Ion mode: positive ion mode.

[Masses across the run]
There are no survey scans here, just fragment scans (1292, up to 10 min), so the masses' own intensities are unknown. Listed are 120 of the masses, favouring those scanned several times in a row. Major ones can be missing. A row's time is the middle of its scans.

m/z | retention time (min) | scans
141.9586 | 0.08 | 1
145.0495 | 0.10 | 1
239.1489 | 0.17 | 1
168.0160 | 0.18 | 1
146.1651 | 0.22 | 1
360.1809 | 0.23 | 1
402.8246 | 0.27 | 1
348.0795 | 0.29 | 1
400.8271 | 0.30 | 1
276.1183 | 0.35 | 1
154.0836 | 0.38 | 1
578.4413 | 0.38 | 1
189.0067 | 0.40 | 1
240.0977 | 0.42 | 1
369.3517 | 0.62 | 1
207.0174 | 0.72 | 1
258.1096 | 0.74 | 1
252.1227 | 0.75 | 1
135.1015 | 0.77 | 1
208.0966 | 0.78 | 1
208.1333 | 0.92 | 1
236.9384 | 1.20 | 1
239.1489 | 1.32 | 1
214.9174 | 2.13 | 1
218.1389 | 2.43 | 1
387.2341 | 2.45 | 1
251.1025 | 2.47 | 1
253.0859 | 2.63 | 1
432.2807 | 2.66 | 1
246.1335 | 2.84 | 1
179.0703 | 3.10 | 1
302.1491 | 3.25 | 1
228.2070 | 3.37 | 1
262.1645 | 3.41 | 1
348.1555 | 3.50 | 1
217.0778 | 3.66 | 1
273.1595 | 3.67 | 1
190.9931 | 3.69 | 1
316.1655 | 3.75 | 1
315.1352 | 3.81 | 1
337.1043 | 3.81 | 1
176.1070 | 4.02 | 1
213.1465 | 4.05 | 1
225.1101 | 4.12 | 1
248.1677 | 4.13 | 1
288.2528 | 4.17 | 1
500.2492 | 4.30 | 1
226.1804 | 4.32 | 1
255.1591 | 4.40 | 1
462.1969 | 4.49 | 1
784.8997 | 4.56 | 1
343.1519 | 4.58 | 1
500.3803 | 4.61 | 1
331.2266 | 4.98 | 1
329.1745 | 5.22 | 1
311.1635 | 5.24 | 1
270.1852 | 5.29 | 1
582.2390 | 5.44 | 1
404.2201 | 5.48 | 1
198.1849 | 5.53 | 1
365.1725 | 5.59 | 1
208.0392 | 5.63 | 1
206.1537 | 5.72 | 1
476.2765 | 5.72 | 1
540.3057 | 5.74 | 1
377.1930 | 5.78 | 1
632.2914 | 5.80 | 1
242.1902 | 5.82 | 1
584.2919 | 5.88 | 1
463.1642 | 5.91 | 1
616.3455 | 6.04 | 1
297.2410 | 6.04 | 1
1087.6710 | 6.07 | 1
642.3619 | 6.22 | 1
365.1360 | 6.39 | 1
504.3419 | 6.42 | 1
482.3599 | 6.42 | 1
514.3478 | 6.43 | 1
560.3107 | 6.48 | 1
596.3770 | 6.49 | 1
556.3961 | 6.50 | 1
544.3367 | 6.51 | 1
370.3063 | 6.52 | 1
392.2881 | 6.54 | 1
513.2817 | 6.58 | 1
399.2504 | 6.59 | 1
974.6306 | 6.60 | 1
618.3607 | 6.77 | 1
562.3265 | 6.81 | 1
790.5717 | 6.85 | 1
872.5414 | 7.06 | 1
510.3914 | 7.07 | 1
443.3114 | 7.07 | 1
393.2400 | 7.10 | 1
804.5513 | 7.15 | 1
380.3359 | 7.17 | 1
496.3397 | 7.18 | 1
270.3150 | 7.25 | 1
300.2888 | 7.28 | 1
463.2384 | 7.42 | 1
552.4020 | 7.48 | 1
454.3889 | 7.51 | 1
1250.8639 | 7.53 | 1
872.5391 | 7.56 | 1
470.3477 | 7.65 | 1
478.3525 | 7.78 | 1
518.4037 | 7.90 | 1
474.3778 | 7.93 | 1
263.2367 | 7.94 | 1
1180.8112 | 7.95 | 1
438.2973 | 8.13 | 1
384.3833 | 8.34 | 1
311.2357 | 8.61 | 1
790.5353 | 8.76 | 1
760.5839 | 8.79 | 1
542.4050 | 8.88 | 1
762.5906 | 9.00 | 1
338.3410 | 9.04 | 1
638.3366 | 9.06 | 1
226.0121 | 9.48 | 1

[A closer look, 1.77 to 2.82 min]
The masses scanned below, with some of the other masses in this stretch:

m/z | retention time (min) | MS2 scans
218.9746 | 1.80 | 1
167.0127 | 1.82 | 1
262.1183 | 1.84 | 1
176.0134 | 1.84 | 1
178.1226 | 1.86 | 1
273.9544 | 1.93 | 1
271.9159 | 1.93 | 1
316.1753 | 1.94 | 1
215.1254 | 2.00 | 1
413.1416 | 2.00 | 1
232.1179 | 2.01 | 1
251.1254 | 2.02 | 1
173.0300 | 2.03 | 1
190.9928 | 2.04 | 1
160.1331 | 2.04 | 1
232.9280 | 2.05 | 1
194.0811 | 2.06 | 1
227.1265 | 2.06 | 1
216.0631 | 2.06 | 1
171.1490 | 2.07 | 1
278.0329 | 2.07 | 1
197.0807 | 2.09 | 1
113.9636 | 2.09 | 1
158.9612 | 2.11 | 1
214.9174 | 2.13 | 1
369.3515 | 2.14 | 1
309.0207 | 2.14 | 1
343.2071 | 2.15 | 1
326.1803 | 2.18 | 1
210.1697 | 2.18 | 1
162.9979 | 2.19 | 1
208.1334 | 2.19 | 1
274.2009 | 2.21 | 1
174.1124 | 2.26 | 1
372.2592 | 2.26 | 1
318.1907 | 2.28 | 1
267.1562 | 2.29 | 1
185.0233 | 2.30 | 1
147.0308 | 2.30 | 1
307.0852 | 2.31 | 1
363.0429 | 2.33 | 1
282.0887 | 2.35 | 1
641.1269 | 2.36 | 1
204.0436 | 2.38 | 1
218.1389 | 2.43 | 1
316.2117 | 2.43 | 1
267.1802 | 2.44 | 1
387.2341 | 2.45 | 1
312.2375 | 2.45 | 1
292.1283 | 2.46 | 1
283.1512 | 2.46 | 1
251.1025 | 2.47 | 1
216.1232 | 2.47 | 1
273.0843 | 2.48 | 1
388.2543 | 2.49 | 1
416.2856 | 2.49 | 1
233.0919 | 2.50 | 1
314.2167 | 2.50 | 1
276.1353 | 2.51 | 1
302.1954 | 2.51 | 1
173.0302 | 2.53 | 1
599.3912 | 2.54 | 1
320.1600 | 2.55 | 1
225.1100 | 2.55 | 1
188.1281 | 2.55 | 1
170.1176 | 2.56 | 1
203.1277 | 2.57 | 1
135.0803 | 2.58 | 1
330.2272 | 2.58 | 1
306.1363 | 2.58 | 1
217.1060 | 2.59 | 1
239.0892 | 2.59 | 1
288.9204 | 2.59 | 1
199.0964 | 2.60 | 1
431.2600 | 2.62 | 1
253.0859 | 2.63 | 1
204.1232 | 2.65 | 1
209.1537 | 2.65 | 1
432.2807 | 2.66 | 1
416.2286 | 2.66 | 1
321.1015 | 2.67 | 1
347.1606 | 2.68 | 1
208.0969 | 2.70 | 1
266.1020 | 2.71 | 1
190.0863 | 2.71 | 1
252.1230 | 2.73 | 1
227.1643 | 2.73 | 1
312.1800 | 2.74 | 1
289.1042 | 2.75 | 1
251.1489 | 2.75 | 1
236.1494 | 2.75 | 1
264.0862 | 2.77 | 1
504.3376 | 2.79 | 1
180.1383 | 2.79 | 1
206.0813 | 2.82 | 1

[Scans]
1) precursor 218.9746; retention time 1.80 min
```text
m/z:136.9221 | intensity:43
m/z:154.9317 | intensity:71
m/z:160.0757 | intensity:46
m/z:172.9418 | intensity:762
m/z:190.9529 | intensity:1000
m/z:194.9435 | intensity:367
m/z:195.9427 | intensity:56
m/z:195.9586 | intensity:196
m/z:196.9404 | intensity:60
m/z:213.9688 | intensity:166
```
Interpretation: Likely inorganic or metal-containing ion.

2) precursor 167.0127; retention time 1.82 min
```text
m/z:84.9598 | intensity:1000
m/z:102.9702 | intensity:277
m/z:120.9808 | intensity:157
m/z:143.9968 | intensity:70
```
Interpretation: Likely inorganic or metal-containing ion.

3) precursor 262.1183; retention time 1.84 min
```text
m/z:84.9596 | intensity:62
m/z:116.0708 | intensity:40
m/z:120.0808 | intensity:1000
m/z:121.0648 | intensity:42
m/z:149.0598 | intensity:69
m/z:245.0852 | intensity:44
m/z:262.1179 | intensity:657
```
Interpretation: Ranked ion formulas (unconfirmed): C13H16N3O3+, score 0.87. The first would be C13H15N3O3 as [M+H]+. Under C13H16N3O3+: fragment formulas: 149.0598 C9H9O2+, 121.0648 C8H9O+, 120.0808 C8H10N+, 116.0708 C5H10NO2+. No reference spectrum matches.

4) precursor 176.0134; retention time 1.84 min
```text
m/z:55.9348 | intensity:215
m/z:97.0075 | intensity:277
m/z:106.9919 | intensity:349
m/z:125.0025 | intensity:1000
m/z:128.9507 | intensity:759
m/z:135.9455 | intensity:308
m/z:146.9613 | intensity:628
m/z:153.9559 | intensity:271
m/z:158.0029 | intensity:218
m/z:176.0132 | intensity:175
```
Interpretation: Probably not a sample metabolite as such: iron adduct ion, FeC5H12O3+. This scan alone may not settle the call.

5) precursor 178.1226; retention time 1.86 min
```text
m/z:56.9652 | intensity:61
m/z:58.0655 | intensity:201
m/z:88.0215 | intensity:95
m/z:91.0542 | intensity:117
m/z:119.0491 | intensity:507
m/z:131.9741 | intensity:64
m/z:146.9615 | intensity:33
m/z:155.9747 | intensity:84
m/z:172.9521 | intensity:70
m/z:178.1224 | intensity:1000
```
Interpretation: C11H16NO+; most likely C11H15NO as [M+H]+. No structure assigned. This scan alone may not settle the call.
Assigned peaks:
  58.0655: C3H8N+
  91.0542: C7H7+ (C4H9NO lost)
  119.0491: C8H7O+ (C3H9N lost)
  178.1224: C11H16NO+ precursor

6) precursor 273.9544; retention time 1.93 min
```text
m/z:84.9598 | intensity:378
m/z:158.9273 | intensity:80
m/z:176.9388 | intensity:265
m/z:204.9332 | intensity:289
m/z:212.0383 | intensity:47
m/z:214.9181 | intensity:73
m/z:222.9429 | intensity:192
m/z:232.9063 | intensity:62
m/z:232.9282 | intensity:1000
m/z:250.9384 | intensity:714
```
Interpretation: Likely inorganic or metal-containing ion.

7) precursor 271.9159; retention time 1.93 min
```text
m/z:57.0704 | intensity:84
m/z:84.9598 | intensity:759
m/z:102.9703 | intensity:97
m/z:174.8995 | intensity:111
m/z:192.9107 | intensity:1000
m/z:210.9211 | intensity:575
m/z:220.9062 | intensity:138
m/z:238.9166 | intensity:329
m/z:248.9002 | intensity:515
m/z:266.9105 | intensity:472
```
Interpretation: Likely inorganic or metal-containing ion.

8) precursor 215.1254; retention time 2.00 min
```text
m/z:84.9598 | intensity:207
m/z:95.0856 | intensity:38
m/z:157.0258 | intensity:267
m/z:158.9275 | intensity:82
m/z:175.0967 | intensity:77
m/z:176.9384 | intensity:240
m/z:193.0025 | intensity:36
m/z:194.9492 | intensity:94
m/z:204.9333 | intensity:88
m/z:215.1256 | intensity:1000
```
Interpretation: Likely inorganic or metal-containing ion. This scan alone may not settle the call.

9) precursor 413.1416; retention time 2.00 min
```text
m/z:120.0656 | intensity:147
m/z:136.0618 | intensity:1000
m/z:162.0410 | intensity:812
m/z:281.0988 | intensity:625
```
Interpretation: Likely N6-Threonylcarbamoyladenosine, CC(O)C(NC(=O)Nc1ncnc2c1ncn2C1OC(CO)C(O)C1O)C(=O)O (C15H20N6O8, [M+H]+).
Candidates for C15H20N6O8 [M+H]+, with the chance of each:
  N6-Threonylcarbamoyladenosine, CC(O)C(NC(=O)Nc1ncnc2c1ncn2C1OC(CO)C(O)C1O)C(=O)O, p=76%
  something else, p=24%
Assigned peaks:
  120.0656: C4H10NO3+
  136.0618: C5H6N5+ protonated adenine
  162.0410: C6H4N5O+
  281.0988: C10H13N6O4+

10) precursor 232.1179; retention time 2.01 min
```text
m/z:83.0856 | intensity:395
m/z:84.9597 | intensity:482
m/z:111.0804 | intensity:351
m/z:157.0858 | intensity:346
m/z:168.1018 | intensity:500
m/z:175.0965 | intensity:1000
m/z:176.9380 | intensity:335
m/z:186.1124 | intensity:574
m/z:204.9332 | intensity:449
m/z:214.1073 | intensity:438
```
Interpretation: [M+H]+ of C10H17NO5. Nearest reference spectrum Suberyl glycine, O=C(O)CCCCCCC(O)=NCC(=O)O; the fit is partial, so an isomer is as likely.
Assigned peaks:
  83.0856: C6H11+
  111.0804: C7H11O+
  157.0858: C8H13O3+ (C2H5NO2 lost)
  168.1018: C9H14NO2+ (CH2O2 + H2O lost)
  175.0965: C8H15O4+ (C2H3NO lost)
  186.1124: C9H16NO3+ (CH2O2 lost)
  214.1073: C10H16NO4+ (H2O lost)

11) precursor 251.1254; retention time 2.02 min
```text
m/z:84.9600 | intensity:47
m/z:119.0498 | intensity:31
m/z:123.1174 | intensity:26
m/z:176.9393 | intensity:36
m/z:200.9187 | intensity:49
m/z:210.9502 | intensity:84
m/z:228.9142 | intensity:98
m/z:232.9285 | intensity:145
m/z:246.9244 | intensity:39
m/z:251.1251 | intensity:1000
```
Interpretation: Best ion formula, uncertain: C12H20NaO4+. This scan alone may not settle the call.

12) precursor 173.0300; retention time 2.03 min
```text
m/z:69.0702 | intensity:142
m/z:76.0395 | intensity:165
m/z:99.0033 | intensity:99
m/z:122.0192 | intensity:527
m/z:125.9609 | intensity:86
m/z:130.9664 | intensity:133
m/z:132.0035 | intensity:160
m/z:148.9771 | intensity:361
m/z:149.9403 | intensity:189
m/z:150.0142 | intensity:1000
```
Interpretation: Likely inorganic or metal-containing ion.

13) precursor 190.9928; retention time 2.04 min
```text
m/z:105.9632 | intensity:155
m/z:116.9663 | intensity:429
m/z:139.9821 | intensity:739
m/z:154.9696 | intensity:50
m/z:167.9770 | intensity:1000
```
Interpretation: Likely inorganic or metal-containing ion.

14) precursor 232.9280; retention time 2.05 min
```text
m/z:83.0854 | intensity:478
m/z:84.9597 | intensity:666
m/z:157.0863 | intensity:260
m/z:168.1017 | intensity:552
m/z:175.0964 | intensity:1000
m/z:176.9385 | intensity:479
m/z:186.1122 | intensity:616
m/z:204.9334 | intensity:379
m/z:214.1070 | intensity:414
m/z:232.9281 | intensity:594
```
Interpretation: Likely inorganic or metal-containing ion. This scan alone may not settle the call.

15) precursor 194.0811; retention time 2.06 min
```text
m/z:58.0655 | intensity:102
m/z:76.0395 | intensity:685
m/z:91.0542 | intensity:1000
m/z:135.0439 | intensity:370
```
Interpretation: [M+H]+ of C10H11NO3: Phenylacetylglycine, O=C(O)CNC(=O)Cc1ccccc1.
Candidates for C10H11NO3 [M+H]+, with the chance of each:
  Phenylacetylglycine, O=C(O)CNC(=O)Cc1ccccc1, p=93%
  something else, p=7%
Assigned peaks:
  58.0655: C3H8N+
  76.0395: C2H6NO2+
  91.0542: C7H7+ benzyl/tropylium
  135.0439: C8H7O2+ (C2H5NO lost)

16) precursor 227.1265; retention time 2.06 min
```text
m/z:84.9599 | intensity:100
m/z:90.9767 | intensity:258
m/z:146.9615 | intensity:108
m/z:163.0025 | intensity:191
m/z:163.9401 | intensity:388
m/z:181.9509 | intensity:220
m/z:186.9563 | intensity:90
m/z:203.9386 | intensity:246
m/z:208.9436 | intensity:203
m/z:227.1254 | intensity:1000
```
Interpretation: Likely inorganic or metal-containing ion.

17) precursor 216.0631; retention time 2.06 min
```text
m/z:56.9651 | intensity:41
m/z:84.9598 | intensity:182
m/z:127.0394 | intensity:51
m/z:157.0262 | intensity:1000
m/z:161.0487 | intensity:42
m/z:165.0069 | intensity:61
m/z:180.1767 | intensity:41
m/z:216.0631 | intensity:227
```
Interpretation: Appears at about the same time as scan 15, and the two masses fit one molecule, C10H11NO3, as [M+H]+ there and [M+Na]+ here. Likely Phenylacetylglycine, O=C(O)CNC(=O)Cc1ccccc1 (C10H11NO3, [M+Na]+). This ion alone may not settle the call.
Assigned peaks:
  127.0394: C6H7O3+ (C4H4NNa lost)
  157.0262: C8H6NaO2+ (C2H5NO lost)
  216.0631: C10H11NNaO3+ precursor

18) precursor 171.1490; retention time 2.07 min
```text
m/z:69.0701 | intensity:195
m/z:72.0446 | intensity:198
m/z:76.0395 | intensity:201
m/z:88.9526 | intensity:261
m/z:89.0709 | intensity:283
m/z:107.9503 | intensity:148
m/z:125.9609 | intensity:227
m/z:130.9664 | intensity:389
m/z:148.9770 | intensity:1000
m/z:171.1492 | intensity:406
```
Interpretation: Best ion formula, uncertain: C9H19N2O+. Some main peaks are unassigned, so the spectrum may be mixed.

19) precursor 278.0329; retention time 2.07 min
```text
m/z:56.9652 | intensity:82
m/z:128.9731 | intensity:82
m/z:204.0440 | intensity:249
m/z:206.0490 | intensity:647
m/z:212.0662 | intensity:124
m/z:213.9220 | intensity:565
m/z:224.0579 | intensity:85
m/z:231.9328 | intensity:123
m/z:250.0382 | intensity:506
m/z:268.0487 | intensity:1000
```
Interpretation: Mass differences fit CO to 250.0382. Formula: undetermined. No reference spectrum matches.

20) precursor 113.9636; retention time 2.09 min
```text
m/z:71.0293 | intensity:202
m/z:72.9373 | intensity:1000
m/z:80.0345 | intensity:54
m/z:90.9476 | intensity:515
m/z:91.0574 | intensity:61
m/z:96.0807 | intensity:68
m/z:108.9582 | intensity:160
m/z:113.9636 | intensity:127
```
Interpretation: Probably not a sample metabolite as such: iron adduct ion, FeC2H4NO+.

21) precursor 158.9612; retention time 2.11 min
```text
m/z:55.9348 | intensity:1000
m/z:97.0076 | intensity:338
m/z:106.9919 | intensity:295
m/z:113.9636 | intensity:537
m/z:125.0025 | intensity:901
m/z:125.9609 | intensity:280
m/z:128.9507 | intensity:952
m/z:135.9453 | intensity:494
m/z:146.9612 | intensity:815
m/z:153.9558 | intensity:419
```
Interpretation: Likely inorganic or metal-containing ion.

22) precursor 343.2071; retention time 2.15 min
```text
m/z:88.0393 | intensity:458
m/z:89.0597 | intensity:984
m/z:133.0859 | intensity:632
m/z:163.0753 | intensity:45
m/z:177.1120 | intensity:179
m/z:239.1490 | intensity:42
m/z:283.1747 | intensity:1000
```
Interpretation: [M+NH4]+ of C13H27NO8; best candidate, uncertain: NC(=O)OCCOCCOCCOCCOCCOCCO.
Candidates for C13H27NO8 [M+NH4]+, with the chance of each:
  NC(=O)OCCOCCOCCOCCOCCOCCO, p=62%
  something else, p=38%
Assigned peaks:
  88.0393: C3H6NO2+
  89.0597: C4H9O2+
  133.0859: C6H13O3+
  163.0753: C10H11O2+
  177.1120: C8H17O4+
  239.1490: C10H23O6+
  283.1747: C12H27O7+ (CH4N2O lost)

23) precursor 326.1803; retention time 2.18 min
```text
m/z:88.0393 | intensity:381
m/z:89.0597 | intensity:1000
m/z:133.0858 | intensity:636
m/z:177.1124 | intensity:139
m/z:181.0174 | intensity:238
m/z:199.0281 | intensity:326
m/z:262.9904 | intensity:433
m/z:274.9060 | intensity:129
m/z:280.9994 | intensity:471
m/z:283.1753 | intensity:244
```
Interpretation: Appears at about the same time as scan 22, and the two masses fit one molecule, C13H27NO8, as [M+NH4]+ there and [M+H]+ here. So this ion is probably C13H28NO8+.
Assigned peaks:
  88.0393: C3H6NO2+
  89.0597: C4H9O2+
  133.0858: C6H13O3+
  177.1124: C8H17O4+
  283.1753: C12H27O7+ (HNCO lost)

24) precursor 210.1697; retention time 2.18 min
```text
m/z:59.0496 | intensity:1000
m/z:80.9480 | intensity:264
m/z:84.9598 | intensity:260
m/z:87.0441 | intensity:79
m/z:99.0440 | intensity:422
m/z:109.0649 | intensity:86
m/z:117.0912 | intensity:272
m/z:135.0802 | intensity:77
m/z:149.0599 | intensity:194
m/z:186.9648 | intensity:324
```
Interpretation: C9H24NO4+; most likely C9H20O4 as [M+NH4]+. No structure assigned. Likely class: Organooxygen compounds.
Candidates for C9H20O4 [M+NH4]+, with the chance of each:
  2-[2-(2-hydroxypropoxy)propoxy]propan-1-ol, CC(O)COC(C)COC(C)CO, p=20%
  something else, p=80%
Assigned peaks:
  59.0496: C3H7O+
  87.0441: C4H7O2+
  99.0440: C5H7O2+
  109.0649: C7H9O+
  117.0912: C6H13O2+

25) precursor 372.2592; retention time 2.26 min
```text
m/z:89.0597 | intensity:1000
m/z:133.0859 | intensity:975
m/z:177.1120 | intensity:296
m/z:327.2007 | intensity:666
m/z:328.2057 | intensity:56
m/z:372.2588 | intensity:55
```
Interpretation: C16H38NO8+; most likely C16H34O8 as [M+NH4]+. No structure assigned. Likely class: Organooxygen compounds.
Candidates for C16H34O8 [M+NH4]+, with the chance of each:
  CCOCCOCCOCCOCCOCCOCCOCCO, p=20%
  something else, p=80%
Assigned peaks:
  89.0597: C4H9O2+
  133.0859: C6H13O3+
  177.1120: C8H17O4+
  327.2007: C14H31O8+ (C2H7N lost)
  372.2588: C16H38NO8+ precursor

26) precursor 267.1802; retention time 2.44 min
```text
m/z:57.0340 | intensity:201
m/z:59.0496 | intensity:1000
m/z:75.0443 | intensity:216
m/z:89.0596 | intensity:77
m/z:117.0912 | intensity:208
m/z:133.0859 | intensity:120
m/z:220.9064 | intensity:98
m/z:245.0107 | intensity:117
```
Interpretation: Level 3: related to the [M+H]+ ion of PPG (5), CC(O)COC(C)COC(C)COC(C)COC(C)CO, with -C3H6 (-42.0470 Da). That gives C12H26O6 ([M+H]+). The scaffold is a hypothesis.
Assigned peaks:
  57.0340: C3H5O+
  59.0496: C3H7O+
  75.0443: C3H7O2+
  117.0912: C6H13O2+
  133.0859: C6H13O3+

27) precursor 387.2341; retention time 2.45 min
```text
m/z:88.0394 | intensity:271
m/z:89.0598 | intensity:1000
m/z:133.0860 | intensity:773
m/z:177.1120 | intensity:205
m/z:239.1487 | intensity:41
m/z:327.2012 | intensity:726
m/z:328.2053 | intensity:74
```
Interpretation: C15H35N2O9+; most likely C15H31NO9 as [M+NH4]+. No structure assigned.
Candidates for C15H31NO9 [M+NH4]+, with the chance of each:
  NC(=O)OCCOCCOCCOCCOCCOCCOCCO (in silico), p=20%
  something else, p=80%
Assigned peaks:
  88.0394: C3H6NO2+
  89.0598: C4H9O2+
  133.0860: C6H13O3+
  177.1120: C8H17O4+
  239.1487: C10H23O6+
  327.2012: C14H31O8+ (CH4N2O lost)

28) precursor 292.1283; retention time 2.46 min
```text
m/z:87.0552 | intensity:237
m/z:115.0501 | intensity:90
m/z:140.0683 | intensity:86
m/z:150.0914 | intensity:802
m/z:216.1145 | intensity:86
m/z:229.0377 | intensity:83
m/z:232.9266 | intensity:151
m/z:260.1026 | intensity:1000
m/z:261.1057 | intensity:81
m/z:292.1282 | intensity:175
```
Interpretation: Composition C14H18N3O4+; not identified further. This ion alone may not settle the call.
Assigned peaks:
  87.0552: C3H7N2O+
  115.0501: C4H7N2O2+
  150.0914: C9H12NO+
  260.1026: C13H14N3O3+ (CH4O lost)
  292.1282: C14H18N3O4+ precursor

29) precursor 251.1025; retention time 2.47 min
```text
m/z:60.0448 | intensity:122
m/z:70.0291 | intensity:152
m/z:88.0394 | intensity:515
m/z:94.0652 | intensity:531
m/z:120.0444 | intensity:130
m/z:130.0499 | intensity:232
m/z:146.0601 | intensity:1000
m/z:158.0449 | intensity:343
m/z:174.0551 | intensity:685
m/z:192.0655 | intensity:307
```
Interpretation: Level 2: C12H14N2O4 | [M+H]+ | c1cccc(N)c1C(=O)CC(NC(C)=O)C(=O)O Isomers are not excluded.
Assigned peaks:
  60.0448: C2H6NO+
  70.0291: C3H4NO+
  88.0394: C3H6NO2+
  94.0652: C6H8N+
  120.0444: C7H6NO+
  130.0499: C5H8NO3+
  146.0601: C9H8NO+
  158.0449: C6H8NO4+ (C6H7N lost)
  174.0551: C10H8NO2+ (C2H7NO2 lost)
  192.0655: C10H10NO3+ (C2H5NO lost)

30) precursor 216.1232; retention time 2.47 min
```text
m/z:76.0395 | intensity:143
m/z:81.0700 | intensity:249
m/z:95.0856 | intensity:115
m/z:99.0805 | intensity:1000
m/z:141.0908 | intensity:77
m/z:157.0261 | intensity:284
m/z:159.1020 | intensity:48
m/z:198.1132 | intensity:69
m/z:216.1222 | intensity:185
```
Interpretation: C10H18NO4+; most likely C10H17NO4 as [M+H]+. No structure assigned.
Candidates for C10H17NO4 [M+H]+, with the chance of each:
  CC1CCCC(CC(=O)NCC(=O)O)O1 (in silico), p=15%
  something else, p=85%
Assigned peaks:
  76.0395: C2H6NO2+
  81.0700: C6H9+
  95.0856: C7H11+
  99.0805: C6H11O+
  141.0908: C8H13O2+ (C2H5NO2 lost)
  159.1020: C8H15O3+ (C2H3NO lost)
  198.1132: C10H16NO3+ (H2O lost)
  216.1222: C10H18NO4+ precursor

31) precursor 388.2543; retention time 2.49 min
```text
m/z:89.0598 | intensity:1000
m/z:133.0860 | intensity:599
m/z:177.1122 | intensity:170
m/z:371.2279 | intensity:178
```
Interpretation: Likely Octaethylene glycol, OCCOCCOCCOCCOCCOCCOCCOCCO (C16H34O9, [M+NH4]+).
Candidates for C16H34O9 [M+NH4]+, with the chance of each:
  Octaethylene glycol, OCCOCCOCCOCCOCCOCCOCCOCCO, p=73%
  something else, p=27%
Assigned peaks:
  89.0598: C4H9O2+
  133.0860: C6H13O3+
  177.1122: C8H17O4+
  371.2279: C16H35O9+ (NH3 lost)

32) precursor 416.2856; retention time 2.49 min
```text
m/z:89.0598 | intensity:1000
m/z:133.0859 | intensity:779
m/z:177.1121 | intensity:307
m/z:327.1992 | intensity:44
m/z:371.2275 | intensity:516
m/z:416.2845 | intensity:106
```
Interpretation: C18H42NO9+; most likely C18H38O9 as [M+NH4]+. No structure assigned.
Candidates for C18H38O9 [M+NH4]+, with the chance of each:
  3,6,9,12,15,18,21,24-octaoxahexacosan-1-ol, CCOCCOCCOCCOCCOCCOCCOCCOCCO, p=41%
  something else, p=59%
Assigned peaks:
  89.0598: C4H9O2+
  133.0859: C6H13O3+
  177.1121: C8H17O4+
  371.2275: C16H35O9+ (C2H7N lost)
  416.2845: C18H42NO9+ precursor

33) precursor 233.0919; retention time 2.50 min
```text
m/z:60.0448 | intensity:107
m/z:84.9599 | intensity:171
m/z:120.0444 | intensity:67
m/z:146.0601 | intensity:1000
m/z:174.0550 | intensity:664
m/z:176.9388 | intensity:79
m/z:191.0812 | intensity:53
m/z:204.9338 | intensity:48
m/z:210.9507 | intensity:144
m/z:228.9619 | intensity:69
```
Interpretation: Elutes with scan 29, and together they fit one molecule, C12H14N2O4, as [M+H]+ there and [M+H-H2O]+ here. The ion is then C12H13N2O3+.
Candidates, with the chance of each:
  CC(=O)NC1CC(=O)c2ccccc2NC1=O as [M+H]+ (in silico), p=16%
  CC(=O)NC(=O)Cc1c[nH]c2ccc(O)cc12 as [M+H]+ (in silico), p=5%
  2-acetamido-4-(2-aminophenyl)-4-oxobutanoic acid, CC(=O)NC(CC(=O)c1ccccc1N)C(=O)O as [M+H-H2O]+, p=4%
  something else, p=75%
Assigned peaks:
  60.0448: C2H6NO+
  120.0444: C7H6NO+
  146.0601: C9H8NO+ (C3H5NO2 lost)
  174.0550: C10H8NO2+ (C2H5NO lost)
  191.0812: C10H11N2O2+ (C2H2O lost)

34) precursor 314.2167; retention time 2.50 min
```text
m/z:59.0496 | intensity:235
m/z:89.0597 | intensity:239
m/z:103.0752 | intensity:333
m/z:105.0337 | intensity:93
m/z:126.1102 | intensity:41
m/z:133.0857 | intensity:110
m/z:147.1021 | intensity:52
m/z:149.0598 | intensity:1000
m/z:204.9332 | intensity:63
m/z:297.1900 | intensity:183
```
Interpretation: Likely hexaethylene glycol monomethyl ether, COCCOCCOCCOCCOCCOCCO (C13H28O7, [M+NH4]+).
Candidates for C13H28O7 [M+NH4]+, with the chance of each:
  hexaethylene glycol monomethyl ether, COCCOCCOCCOCCOCCOCCO, p=73%
  something else, p=27%
Assigned peaks:
  59.0496: C3H7O+
  89.0597: C4H9O2+
  103.0752: C5H11O2+
  105.0337: C7H5O+
  133.0857: C6H13O3+
  147.1021: C7H15O3+
  149.0598: C9H9O2+
  297.1900: C13H29O7+ (NH3 lost)

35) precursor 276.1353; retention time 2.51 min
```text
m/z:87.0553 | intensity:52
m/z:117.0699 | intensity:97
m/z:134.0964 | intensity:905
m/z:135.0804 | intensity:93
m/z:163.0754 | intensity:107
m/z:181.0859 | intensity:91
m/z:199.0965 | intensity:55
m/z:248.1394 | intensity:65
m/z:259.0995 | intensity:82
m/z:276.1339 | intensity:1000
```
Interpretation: Best ion formula, uncertain: C14H18N3O3+.
Assigned peaks:
  87.0553: C3H7N2O+
  117.0699: C9H9+
  134.0964: C9H12N+
  135.0804: C9H11O+
  163.0754: C10H11O2+
  181.0859: C10H13O3+ (C4H5N3 lost)
  248.1394: C13H18N3O2+ (CO lost)
  276.1339: C14H18N3O3+ precursor

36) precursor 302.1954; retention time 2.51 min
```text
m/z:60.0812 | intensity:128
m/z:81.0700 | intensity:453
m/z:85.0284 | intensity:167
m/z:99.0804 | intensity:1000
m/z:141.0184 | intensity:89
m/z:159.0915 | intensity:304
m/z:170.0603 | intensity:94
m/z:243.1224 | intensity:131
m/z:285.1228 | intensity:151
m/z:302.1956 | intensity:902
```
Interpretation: C15H28NO5+; most likely C15H27NO5 as [M+H]+. No structure assigned.
Candidates for C15H27NO5 [M+H]+, with the chance of each:
  CC1CCCC(CC(=O)OC(CC(=O)[O-])C[N+](C)(C)C)O1 (in silico), p=12%
  CCC1CCC(CC(=O)OC(CC(=O)[O-])C[N+](C)(C)C)O1 (in silico), p=3%
  something else, p=85%
Assigned peaks:
  60.0812: C3H10N+
  81.0700: C6H9+
  85.0284: C4H5O2+
  99.0804: C6H11O+
  141.0184: C6H5O4+
  243.1224: C12H19O5+ (C3H9N lost)
  302.1956: C15H28NO5+ precursor

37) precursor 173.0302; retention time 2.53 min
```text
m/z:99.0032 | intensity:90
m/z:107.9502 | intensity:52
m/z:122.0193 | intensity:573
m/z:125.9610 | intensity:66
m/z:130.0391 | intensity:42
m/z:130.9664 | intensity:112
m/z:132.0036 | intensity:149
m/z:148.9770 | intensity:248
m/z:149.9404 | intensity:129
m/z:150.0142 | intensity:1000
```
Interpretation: Likely inorganic or metal-containing ion. This scan alone may not settle the call.

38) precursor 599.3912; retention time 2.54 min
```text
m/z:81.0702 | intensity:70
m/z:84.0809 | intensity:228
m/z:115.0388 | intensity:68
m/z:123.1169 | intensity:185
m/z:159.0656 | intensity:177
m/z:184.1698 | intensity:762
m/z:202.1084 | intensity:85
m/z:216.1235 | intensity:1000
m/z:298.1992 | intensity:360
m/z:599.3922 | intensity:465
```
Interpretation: Best ion formula, uncertain: C31H55N2O9+.
Assigned peaks:
  81.0702: C6H9+
  84.0809: C5H10N+
  115.0388: C5H7O3+
  123.1169: C9H15+
  159.0656: C7H11O4+
  184.1698: C11H22NO+
  216.1235: C10H18NO4+
  599.3922: C31H55N2O9+ precursor

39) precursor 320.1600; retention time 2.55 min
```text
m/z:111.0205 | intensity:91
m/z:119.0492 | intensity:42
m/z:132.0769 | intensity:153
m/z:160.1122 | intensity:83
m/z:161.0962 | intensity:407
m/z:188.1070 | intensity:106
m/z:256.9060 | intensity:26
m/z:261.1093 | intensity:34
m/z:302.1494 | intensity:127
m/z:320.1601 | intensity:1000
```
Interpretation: Formula C16H21N3O4 ([M+H]+), rings plus double bonds: 8. No structure assigned.
Assigned peaks:
  119.0492: C8H7O+
  132.0769: C4H10N3O2+
  160.1122: C11H14N+
  161.0962: C11H13O+
  188.1070: C12H14NO+
  302.1494: C16H20N3O3+ (H2O lost)
  320.1601: C16H22N3O4+ precursor

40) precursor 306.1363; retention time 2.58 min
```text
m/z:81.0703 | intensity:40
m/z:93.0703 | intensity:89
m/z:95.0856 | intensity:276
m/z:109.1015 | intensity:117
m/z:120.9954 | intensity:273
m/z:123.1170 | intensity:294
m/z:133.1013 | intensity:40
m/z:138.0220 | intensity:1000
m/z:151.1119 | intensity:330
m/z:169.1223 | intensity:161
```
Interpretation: Composition C13H24NO5S+; not identified further.
Assigned peaks:
  81.0703: C6H9+
  93.0703: C7H9+
  95.0856: C7H11+
  109.1015: C8H13+
  120.9954: C3H5O3S+
  123.1170: C9H15+
  133.1013: C10H13+
  138.0220: C3H8NO3S+
  151.1119: C10H15O+
  169.1223: C10H17O2+

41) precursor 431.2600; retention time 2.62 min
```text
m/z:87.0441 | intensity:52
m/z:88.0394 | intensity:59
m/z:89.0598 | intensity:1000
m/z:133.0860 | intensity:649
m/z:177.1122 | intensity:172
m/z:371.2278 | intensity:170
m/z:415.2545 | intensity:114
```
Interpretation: C17H39N2O10+; most likely C17H35NO10 as [M+NH4]+. No structure assigned.
Candidates for C17H35NO10 [M+NH4]+, with the chance of each:
  NC(=O)OCCOCCOCCOCCOCCOCCOCCOCCO (in silico), p=22%
  something else, p=78%
Assigned peaks:
  87.0441: C4H7O2+
  88.0394: C3H6NO2+
  89.0598: C4H9O2+
  133.0860: C6H13O3+
  177.1122: C8H17O4+
  371.2278: C16H35O9+ (CH4N2O lost)

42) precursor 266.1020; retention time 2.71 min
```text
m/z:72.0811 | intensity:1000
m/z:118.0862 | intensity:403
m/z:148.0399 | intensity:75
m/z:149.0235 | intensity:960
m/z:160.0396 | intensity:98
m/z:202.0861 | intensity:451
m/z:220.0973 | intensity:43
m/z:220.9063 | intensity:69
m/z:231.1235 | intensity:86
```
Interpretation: C13H16NO5+; most likely C13H15NO5 as [M+H]+. No structure assigned.
Candidates for C13H15NO5 [M+H]+, with the chance of each:
  2-(1-carboxybutylcarbamoyl)benzoic acid, CCCC(NC(=O)c1ccccc1C(=O)O)C(=O)O, p=18%
  2-[(1-carboxy-2-methylpropyl)carbamoyl]benzoic acid, CC(C)C(NC(=O)c1ccccc1C(=O)O)C(=O)O, p=10%
  something else, p=72%
Assigned peaks:
  72.0811: C4H10N+
  118.0862: C5H12NO2+
  148.0399: C8H6NO2+
  149.0235: C8H5O3+
  160.0396: C9H6NO2+
  202.0861: C12H12NO2+ (CH2O2 + H2O lost)
  220.0973: C12H14NO3+ (CH2O2 lost)

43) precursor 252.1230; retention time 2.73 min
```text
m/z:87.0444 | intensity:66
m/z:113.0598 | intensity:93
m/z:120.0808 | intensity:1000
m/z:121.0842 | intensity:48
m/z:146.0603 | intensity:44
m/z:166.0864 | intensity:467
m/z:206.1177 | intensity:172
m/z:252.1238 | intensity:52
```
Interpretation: Level 3: related to the [M+H]+ ion of 3-hydroxypentanoyl phenylalanine, CCC(O)CC(=O)NC(Cc1ccccc1)C(=O)O, with -CH2 (-14.0157 Da). Ion C13H18NO4+, neutral C13H17NO4. Suggests one CH2 fewer (demethylated form or lower homolog). The scaffold is a hypothesis.
Assigned peaks:
  87.0444: C4H7O2+
  120.0808: C8H10N+
  146.0603: C9H8NO+
  166.0864: C9H12NO2+ (C4H6O2 lost)
  206.1177: C12H16NO2+ (CH2O2 lost)
  252.1238: C13H18NO4+ precursor

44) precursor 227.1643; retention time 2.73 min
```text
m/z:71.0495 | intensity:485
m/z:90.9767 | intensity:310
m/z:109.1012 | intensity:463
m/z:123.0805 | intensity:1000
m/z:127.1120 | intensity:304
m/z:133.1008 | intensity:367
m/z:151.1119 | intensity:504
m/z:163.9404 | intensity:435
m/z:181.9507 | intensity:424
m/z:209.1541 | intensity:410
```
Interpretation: Composition C13H23O3+; not identified further.
Assigned peaks:
  71.0495: C4H7O+
  109.1012: C8H13+
  123.0805: C8H11O+
  127.1120: C8H15O+
  133.1008: C10H13+
  151.1119: C10H15O+ (C3H8O2 lost)
  209.1541: C13H21O2+ (H2O lost)

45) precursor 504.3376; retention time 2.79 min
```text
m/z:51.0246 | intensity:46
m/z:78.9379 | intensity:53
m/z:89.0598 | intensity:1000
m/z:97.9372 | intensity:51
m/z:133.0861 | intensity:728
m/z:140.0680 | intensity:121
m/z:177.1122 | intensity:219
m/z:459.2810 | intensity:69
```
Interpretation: [M+NH4]+ of C22H46O11; best candidate, uncertain: CCOCCOCCOCCOCCOCCOCCOCCOCCOCCOCCO.
Candidates for C22H46O11 [M+NH4]+, with the chance of each:
  CCOCCOCCOCCOCCOCCOCCOCCOCCOCCOCCO, p=62%
  OCCOCCOCCOCCOCCCCOCCOCCOCCOCCOCCO, p=3%
  something else, p=35%
Assigned peaks:
  89.0598: C4H9O2+
  133.0861: C6H13O3+
  177.1122: C8H17O4+
  459.2810: C20H43O11+ (C2H7N lost)

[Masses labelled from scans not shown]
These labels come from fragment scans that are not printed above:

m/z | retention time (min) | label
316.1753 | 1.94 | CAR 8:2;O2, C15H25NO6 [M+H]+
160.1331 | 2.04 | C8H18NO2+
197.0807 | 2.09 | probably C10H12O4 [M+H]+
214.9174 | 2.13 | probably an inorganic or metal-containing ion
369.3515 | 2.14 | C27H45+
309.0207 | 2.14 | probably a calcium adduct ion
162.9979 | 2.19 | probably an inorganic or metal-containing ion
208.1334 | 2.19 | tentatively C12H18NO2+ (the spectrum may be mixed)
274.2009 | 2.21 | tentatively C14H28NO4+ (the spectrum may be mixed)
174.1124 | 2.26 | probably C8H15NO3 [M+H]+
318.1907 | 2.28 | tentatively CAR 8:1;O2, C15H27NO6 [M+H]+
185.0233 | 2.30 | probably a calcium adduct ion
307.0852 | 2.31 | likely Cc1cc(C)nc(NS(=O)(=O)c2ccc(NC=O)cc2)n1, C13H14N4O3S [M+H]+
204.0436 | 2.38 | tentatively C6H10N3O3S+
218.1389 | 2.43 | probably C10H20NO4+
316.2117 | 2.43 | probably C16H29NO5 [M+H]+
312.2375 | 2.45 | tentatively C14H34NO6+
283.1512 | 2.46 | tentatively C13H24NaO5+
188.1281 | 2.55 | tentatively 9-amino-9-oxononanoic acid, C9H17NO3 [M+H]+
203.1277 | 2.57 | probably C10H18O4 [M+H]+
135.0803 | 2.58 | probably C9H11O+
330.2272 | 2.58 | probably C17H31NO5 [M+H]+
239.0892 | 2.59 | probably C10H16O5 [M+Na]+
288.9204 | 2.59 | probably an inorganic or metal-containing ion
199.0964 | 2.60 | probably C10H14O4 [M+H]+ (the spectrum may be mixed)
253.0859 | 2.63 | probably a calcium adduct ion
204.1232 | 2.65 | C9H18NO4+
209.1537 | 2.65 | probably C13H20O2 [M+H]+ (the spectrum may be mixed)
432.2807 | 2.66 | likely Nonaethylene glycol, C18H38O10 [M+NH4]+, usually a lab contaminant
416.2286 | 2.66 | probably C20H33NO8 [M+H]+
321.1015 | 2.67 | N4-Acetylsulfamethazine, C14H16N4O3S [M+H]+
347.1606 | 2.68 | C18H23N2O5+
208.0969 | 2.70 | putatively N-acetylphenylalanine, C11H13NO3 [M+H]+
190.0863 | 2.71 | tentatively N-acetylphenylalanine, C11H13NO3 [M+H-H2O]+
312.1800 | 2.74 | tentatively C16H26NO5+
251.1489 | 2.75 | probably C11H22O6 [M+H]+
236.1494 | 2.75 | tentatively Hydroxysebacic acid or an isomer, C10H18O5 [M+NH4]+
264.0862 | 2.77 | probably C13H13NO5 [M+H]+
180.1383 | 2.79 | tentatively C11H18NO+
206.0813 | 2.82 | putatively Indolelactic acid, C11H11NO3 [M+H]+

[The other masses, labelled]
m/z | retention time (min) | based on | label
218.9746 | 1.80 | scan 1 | probably an inorganic or metal-containing ion
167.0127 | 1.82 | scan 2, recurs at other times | probably an inorganic or metal-containing ion (perhaps background, or a peak's tail)
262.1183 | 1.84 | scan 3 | unknown
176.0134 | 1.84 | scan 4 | probably an iron adduct ion
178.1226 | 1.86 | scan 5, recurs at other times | probably C11H15NO [M+H]+ (perhaps background, or a peak's tail)
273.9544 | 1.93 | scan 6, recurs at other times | probably an inorganic or metal-containing ion (perhaps background, or a peak's tail)
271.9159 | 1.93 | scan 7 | probably an inorganic or metal-containing ion
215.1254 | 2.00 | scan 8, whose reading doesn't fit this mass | unknown
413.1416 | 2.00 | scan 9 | likely N6-Threonylcarbamoyladenosine, C15H20N6O8 [M+H]+
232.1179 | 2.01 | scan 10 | tentatively Suberyl glycine or an isomer, C10H17NO5 [M+H]+
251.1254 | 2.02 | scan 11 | tentatively C12H20NaO4+
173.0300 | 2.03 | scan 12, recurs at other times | probably an inorganic or metal-containing ion (perhaps background, or a peak's tail)
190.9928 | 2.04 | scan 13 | probably an inorganic or metal-containing ion
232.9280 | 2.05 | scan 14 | probably an inorganic or metal-containing ion
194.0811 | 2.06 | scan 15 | Phenylacetylglycine, C10H11NO3 [M+H]+
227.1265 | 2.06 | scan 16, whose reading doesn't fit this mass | unknown
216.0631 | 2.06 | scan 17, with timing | probably [M+Na]+ of the molecule that gives 194.0811 (Phenylacetylglycine)
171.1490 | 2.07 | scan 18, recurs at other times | tentatively C9H19N2O+ (the spectrum may be mixed) (perhaps background, or a peak's tail)
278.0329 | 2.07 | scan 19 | unknown
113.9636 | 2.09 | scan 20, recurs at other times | probably an iron adduct ion (perhaps background, or a peak's tail)
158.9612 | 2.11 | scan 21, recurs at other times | probably an inorganic or metal-containing ion (perhaps background, or a peak's tail)
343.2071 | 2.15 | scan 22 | tentatively NC(=O)OCCOCCOCCOCCOCCOCCO, C13H27NO8 [M+NH4]+, usually a lab contaminant
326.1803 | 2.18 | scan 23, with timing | probably [M+H]+ of the molecule that gives 343.2071 (tentatively NC(=O)OCCOCCOCCOCCOCCOCCO), usually a lab contaminant
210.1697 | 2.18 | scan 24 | probably C9H20O4 [M+NH4]+
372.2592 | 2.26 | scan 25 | probably C16H34O8 [M+NH4]+
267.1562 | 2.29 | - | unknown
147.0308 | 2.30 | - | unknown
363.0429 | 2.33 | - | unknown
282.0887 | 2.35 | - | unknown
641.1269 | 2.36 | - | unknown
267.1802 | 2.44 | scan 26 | probably C12H26O6 [M+H]+
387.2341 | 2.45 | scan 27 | probably C15H31NO9 [M+NH4]+
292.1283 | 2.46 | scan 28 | probably C14H18N3O4+
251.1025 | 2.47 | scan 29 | putatively CC(=O)NC(CC(=O)c1ccccc1N)C(=O)O, C12H14N2O4 [M+H]+
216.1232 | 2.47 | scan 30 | probably C10H17NO4 [M+H]+
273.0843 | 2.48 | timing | probably [M+Na]+ of the molecule that gives 251.1025 (putatively CC(=O)NC(CC(=O)c1ccccc1N)C(=O)O)
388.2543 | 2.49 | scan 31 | likely Octaethylene glycol, C16H34O9 [M+NH4]+, usually a lab contaminant
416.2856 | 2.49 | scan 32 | probably C18H38O9 [M+NH4]+
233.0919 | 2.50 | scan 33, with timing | probably [M+H-H2O]+ of the molecule that gives 251.1025 (putatively CC(=O)NC(CC(=O)c1ccccc1N)C(=O)O)
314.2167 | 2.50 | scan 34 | likely hexaethylene glycol monomethyl ether, C13H28O7 [M+NH4]+, usually a lab contaminant
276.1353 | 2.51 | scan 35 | tentatively C14H18N3O3+
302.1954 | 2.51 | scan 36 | probably C15H27NO5 [M+H]+
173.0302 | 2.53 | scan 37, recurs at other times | probably an inorganic or metal-containing ion (perhaps background, or a peak's tail)
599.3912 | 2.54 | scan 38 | tentatively C31H55N2O9+
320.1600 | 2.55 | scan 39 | probably C16H21N3O4 [M+H]+
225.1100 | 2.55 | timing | probably [M+Na]+ of the molecule that gives 203.1277 (C10H18O4)
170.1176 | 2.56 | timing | probably [M+H-H2O]+ of the molecule that gives 188.1281 (tentatively 9-amino-9-oxononanoic acid)
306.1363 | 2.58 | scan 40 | C13H24NO5S+
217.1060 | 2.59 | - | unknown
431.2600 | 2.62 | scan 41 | probably C17H35NO10 [M+NH4]+
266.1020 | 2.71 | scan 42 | probably C13H15NO5 [M+H]+
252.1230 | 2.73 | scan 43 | probably C13H17NO4 [M+H]+
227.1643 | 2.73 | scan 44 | C13H23O3+
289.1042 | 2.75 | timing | probably [M+K]+ of the molecule that gives 251.1489 (C11H22O6)
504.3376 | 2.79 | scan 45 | tentatively CCOCCOCCOCCOCCOCCOCCOCCOCCOCCOCCO, C22H46O11 [M+NH4]+, usually a lab contaminant

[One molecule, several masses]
- At 2.06 min, 2 masses probably come from one molecule, Phenylacetylglycine (C10H11NO3): 194.0811 [M+H]+ and 216.0631 [M+Na]+.
- At 2.15 min, 2 masses probably come from one molecule, tentatively NC(=O)OCCOCCOCCOCCOCCOCCO (C13H27NO8), usually a lab contaminant: 343.2071 [M+NH4]+ and 326.1803 [M+H]+.
- At 2.47 min, 3 masses probably come from one molecule, putatively CC(=O)NC(CC(=O)c1ccccc1N)C(=O)O (C12H14N2O4): 251.1025 [M+H]+, 273.0843 [M+Na]+ and 233.0919 [M+H-H2O]+.
- At 2.55 min, 2 masses probably come from one molecule, tentatively 9-amino-9-oxononanoic acid (C9H17NO3): 188.1281 [M+H]+ and 170.1176 [M+H-H2O]+.
- At 2.57 min, 2 masses probably come from one molecule, C10H18O4: 203.1277 [M+H]+ and 225.1100 [M+Na]+.
- At 2.75 min, 2 masses probably come from one molecule, C11H22O6: 251.1489 [M+H]+ and 289.1042 [M+K]+.